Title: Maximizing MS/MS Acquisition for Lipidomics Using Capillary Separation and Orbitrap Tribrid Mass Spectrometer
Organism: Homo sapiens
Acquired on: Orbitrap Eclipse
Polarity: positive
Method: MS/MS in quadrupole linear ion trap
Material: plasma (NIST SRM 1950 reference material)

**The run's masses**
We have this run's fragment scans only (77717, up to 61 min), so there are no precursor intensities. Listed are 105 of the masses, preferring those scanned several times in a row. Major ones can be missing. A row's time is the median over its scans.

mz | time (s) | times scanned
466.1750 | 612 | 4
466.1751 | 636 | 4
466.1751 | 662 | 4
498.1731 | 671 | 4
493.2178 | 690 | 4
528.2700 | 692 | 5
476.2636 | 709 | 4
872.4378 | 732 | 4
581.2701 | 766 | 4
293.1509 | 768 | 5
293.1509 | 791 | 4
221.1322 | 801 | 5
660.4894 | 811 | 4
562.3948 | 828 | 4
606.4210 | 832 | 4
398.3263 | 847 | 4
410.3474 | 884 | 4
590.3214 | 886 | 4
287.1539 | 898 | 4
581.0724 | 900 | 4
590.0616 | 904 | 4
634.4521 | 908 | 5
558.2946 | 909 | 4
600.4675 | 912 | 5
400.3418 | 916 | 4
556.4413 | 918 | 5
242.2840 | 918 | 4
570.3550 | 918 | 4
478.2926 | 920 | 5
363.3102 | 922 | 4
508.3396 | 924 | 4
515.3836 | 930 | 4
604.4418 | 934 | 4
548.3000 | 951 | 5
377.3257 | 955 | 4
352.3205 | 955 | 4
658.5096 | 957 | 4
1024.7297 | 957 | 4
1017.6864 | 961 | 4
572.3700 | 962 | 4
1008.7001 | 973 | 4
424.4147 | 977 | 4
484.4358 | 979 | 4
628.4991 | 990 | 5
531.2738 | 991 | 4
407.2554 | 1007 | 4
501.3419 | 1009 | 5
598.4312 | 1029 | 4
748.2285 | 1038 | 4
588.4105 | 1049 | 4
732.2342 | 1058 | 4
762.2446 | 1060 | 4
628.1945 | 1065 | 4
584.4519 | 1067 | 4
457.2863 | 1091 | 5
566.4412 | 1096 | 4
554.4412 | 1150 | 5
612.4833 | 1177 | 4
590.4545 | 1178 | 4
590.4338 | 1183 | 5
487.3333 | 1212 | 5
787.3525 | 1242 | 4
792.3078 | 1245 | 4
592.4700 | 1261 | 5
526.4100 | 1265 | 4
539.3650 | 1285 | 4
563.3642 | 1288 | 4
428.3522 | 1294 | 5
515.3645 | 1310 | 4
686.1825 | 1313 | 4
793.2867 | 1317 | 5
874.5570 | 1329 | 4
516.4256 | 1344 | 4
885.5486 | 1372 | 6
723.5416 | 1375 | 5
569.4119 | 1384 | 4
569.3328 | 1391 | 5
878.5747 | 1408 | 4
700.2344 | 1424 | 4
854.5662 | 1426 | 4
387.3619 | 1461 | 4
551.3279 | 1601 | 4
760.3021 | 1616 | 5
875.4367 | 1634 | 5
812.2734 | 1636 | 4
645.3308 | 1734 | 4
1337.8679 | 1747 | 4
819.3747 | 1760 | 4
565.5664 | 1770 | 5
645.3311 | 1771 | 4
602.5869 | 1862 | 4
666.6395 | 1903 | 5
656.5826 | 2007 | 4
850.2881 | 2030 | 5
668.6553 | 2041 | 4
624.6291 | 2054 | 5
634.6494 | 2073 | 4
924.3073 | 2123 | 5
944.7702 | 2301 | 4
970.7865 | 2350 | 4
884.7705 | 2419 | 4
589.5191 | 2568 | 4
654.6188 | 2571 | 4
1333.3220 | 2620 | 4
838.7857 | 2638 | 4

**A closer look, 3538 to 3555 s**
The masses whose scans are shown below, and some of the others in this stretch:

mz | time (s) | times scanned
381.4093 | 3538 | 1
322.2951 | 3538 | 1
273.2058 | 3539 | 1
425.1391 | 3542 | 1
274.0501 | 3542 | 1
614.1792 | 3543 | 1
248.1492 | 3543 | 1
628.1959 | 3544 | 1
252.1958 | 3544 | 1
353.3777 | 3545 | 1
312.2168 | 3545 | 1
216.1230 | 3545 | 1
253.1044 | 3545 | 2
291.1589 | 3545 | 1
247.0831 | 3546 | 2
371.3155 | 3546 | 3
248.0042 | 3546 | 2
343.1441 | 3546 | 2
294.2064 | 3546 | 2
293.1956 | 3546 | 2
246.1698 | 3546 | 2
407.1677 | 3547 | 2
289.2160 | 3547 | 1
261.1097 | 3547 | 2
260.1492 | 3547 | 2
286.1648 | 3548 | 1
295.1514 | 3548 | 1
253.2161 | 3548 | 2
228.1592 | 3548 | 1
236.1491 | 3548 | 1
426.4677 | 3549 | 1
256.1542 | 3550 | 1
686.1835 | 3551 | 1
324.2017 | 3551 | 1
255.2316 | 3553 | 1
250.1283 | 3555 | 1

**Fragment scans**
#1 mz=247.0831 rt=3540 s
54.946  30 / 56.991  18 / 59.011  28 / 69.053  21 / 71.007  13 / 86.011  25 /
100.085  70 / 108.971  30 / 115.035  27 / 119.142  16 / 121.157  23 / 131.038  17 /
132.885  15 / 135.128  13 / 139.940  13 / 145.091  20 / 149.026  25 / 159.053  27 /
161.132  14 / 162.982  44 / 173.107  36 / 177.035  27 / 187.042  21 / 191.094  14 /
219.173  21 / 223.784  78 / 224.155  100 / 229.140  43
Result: No confident formula. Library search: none.

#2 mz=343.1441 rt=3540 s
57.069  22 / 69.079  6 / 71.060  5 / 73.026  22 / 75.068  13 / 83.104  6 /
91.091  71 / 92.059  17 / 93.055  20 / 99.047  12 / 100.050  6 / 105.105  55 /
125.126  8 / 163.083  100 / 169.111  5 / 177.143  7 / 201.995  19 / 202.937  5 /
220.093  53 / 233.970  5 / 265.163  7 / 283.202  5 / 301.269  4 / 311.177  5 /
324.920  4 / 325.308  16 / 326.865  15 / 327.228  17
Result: No confident formula. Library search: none.

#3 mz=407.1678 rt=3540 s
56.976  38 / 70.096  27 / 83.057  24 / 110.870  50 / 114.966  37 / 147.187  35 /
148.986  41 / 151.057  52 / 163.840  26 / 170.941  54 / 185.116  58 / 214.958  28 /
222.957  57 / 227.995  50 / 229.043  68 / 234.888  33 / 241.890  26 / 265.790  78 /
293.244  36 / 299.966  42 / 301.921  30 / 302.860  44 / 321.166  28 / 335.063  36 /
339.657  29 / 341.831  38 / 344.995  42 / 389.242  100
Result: Tentative composition C19H28NaO8+. Some main peaks are unassigned, so the spectrum may be mixed.

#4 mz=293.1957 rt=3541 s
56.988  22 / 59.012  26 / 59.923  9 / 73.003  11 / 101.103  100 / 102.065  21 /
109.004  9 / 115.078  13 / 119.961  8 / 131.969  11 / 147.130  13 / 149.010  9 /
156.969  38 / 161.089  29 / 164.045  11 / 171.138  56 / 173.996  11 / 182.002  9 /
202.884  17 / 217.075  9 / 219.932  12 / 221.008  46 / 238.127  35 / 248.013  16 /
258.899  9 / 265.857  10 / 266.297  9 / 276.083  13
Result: No confident formula. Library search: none.

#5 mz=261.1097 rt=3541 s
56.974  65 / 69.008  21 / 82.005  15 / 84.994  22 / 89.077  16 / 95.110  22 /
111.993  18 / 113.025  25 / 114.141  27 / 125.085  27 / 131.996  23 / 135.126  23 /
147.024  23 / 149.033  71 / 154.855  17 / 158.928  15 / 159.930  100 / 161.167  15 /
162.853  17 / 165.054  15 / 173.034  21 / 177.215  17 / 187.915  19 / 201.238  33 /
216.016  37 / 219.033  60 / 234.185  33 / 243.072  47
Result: Tentative composition C13H18NaO4+. Another ion of the same compound would help confirm this. Some main peaks are unassigned, so the spectrum may be mixed.

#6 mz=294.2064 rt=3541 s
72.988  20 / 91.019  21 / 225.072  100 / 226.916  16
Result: Tentative composition C17H28NO3+. Some main peaks are unassigned, so the spectrum may be mixed.

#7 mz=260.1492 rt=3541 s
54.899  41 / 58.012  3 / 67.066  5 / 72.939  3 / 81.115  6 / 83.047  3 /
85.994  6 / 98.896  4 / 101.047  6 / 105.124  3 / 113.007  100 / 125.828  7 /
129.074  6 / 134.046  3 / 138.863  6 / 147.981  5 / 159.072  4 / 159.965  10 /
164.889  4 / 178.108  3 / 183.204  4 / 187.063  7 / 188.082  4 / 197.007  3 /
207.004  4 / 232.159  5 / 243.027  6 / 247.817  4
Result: Tentative composition C12H22NO5+. Some main peaks are unassigned, so the spectrum may be mixed.

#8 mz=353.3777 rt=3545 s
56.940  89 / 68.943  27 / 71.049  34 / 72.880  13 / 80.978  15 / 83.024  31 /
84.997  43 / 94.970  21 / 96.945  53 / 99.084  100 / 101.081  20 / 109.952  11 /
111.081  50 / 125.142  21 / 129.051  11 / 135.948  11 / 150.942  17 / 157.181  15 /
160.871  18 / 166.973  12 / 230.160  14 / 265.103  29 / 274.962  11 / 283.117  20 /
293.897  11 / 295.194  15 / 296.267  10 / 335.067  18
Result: No confident formula. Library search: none.

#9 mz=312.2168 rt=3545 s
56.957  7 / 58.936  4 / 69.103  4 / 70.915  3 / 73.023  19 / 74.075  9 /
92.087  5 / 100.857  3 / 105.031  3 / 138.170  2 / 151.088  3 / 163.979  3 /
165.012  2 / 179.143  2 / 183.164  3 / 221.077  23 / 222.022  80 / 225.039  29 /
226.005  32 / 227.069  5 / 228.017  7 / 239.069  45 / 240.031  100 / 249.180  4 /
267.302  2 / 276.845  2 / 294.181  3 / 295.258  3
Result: Tentative composition C17H30NO4+. Some main peaks are unassigned, so the spectrum may be mixed.

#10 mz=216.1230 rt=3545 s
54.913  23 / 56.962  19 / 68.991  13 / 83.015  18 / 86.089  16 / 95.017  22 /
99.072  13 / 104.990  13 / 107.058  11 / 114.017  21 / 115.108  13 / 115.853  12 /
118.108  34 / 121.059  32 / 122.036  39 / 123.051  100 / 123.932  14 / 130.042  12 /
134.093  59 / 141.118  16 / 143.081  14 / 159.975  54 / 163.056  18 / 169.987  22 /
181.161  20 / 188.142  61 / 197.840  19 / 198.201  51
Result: Tentative composition C10H18NO4+. Some main peaks are unassigned, so the spectrum may be mixed.

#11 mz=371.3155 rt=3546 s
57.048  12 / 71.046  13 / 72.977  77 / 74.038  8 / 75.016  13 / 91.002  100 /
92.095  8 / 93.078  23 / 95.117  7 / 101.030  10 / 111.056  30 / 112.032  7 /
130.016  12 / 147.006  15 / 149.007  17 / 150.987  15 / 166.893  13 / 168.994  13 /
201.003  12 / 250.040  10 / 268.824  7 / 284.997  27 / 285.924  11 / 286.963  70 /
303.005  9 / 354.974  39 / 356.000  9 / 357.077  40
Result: Tentative composition C22H43O4+. Some main peaks are unassigned, so the spectrum may be mixed.

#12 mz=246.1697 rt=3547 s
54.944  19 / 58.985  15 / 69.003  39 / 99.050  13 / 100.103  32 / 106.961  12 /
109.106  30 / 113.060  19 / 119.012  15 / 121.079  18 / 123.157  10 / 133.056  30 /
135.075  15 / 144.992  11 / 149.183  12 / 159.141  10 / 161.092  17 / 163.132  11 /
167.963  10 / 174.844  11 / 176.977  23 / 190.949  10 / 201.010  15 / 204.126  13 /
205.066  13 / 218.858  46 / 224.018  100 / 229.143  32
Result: Tentative composition C12H24NO4+. Some main peaks are unassigned, so the spectrum may be mixed.

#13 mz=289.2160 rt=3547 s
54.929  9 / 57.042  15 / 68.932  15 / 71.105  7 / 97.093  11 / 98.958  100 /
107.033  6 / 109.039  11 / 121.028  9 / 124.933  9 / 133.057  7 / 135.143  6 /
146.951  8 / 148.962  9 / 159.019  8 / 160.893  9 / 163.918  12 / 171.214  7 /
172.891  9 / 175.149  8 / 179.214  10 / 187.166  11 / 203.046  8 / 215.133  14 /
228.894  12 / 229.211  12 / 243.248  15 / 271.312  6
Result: No confident formula. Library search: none.

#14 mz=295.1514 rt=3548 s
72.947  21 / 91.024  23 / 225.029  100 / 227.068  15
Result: Tentative composition C14H24NaO5+. Another ion of the same compound would help confirm this. Some main peaks are unassigned, so the spectrum may be mixed.

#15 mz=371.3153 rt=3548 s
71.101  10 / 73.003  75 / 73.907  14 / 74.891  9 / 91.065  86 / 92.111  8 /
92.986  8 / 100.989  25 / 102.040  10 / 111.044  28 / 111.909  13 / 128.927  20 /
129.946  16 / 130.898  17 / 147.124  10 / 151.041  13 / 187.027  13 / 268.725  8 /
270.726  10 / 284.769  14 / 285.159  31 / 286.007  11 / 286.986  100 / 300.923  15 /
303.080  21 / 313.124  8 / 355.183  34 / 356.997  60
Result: Tentative composition C22H43O4+. This scan alone may not settle the call. Some main peaks are unassigned, so the spectrum may be mixed.

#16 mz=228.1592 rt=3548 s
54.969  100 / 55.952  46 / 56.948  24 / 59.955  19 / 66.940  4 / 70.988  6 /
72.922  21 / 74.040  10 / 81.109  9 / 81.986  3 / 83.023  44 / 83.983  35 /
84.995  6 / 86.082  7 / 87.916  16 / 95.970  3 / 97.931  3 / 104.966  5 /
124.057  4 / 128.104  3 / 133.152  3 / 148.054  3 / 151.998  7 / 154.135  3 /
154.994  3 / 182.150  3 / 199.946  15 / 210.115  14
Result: Tentative composition C12H22NO3+. Another ion of the same compound would help confirm this. Some main peaks are unassigned, so the spectrum may be mixed.

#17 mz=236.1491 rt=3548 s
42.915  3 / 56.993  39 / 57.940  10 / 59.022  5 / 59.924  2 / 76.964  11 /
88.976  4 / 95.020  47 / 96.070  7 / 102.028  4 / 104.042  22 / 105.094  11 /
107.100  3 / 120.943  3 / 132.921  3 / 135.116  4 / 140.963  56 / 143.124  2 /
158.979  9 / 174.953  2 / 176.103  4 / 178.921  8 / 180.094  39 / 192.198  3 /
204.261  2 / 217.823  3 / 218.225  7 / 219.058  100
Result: Tentative composition C10H22NO5+. Another ion of the same compound would help confirm this. Some main peaks are unassigned, so the spectrum may be mixed.

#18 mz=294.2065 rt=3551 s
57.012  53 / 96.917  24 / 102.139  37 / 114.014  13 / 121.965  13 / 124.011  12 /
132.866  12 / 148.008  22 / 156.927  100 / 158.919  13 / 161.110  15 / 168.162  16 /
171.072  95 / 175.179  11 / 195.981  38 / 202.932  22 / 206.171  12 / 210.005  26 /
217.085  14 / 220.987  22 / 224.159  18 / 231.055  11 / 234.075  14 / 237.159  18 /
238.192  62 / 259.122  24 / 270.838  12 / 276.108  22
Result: Tentative composition C17H28NO3+. Some main peaks are unassigned, so the spectrum may be mixed.

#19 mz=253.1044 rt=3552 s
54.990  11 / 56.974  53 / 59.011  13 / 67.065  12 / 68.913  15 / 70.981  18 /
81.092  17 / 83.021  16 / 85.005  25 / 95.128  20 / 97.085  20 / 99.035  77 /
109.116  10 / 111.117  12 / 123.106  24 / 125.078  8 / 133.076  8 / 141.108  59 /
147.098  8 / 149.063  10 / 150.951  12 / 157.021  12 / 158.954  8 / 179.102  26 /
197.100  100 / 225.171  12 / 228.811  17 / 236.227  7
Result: No confident formula. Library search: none.

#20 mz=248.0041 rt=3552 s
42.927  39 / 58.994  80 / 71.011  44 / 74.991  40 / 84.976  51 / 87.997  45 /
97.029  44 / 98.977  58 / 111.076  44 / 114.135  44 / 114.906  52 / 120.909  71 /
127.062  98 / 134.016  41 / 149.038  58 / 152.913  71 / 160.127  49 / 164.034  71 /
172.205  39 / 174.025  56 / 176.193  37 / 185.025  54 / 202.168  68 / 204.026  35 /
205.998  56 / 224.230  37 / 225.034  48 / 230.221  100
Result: No confident formula. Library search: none.

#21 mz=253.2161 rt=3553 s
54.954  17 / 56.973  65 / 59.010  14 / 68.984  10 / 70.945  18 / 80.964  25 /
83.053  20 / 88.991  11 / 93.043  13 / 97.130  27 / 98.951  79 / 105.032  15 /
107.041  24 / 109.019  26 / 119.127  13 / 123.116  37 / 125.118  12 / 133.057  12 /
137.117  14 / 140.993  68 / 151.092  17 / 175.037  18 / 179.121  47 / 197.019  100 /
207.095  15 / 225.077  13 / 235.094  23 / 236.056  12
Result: Tentative composition C16H29O2+. Some main peaks are unassigned, so the spectrum may be mixed.

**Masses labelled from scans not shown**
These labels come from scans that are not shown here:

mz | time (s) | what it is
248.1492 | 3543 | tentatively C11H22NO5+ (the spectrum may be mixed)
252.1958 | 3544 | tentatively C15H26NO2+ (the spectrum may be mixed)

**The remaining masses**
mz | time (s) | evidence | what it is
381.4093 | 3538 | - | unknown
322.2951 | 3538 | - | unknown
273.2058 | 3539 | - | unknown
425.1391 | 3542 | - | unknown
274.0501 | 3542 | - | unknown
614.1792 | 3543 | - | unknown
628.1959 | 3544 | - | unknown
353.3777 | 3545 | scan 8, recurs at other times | unknown (perhaps background, or a peak's tail)
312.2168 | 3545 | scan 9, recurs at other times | tentatively C17H30NO4+ (the spectrum may be mixed) (perhaps background, or a peak's tail)
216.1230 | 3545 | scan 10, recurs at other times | tentatively C10H18NO4+ (the spectrum may be mixed) (perhaps background, or a peak's tail)
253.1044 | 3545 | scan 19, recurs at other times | unknown (perhaps background, or a peak's tail)
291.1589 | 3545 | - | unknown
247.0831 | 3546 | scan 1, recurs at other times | unknown (perhaps background, or a peak's tail)
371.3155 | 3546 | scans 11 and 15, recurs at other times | tentatively C22H43O4+ (the spectrum may be mixed) (perhaps background, or a peak's tail)
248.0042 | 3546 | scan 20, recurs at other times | unknown (perhaps background, or a peak's tail)
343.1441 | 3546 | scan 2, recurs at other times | unknown (perhaps background, or a peak's tail)
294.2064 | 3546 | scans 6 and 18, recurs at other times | tentatively C17H28NO3+ (the spectrum may be mixed) (perhaps background, or a peak's tail)
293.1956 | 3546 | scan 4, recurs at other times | unknown (perhaps background, or a peak's tail)
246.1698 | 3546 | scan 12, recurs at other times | tentatively C12H24NO4+ (the spectrum may be mixed) (perhaps background, or a peak's tail)
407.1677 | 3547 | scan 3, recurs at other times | tentatively C19H28NaO8+ (the spectrum may be mixed) (perhaps background, or a peak's tail)
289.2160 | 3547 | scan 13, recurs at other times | unknown (perhaps background, or a peak's tail)
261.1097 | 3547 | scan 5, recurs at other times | tentatively C13H18NaO4+ (the spectrum may be mixed) (perhaps background, or a peak's tail)
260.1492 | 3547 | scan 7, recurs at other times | tentatively C12H22NO5+ (the spectrum may be mixed) (perhaps background, or a peak's tail)
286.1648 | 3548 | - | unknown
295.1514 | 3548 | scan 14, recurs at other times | tentatively C14H24NaO5+ (the spectrum may be mixed) (perhaps background, or a peak's tail)
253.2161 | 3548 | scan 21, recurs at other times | tentatively C16H29O2+ (the spectrum may be mixed) (perhaps background, or a peak's tail)
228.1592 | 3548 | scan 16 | tentatively C12H22NO3+ (the spectrum may be mixed)
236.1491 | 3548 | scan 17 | tentatively C10H22NO5+ (the spectrum may be mixed)
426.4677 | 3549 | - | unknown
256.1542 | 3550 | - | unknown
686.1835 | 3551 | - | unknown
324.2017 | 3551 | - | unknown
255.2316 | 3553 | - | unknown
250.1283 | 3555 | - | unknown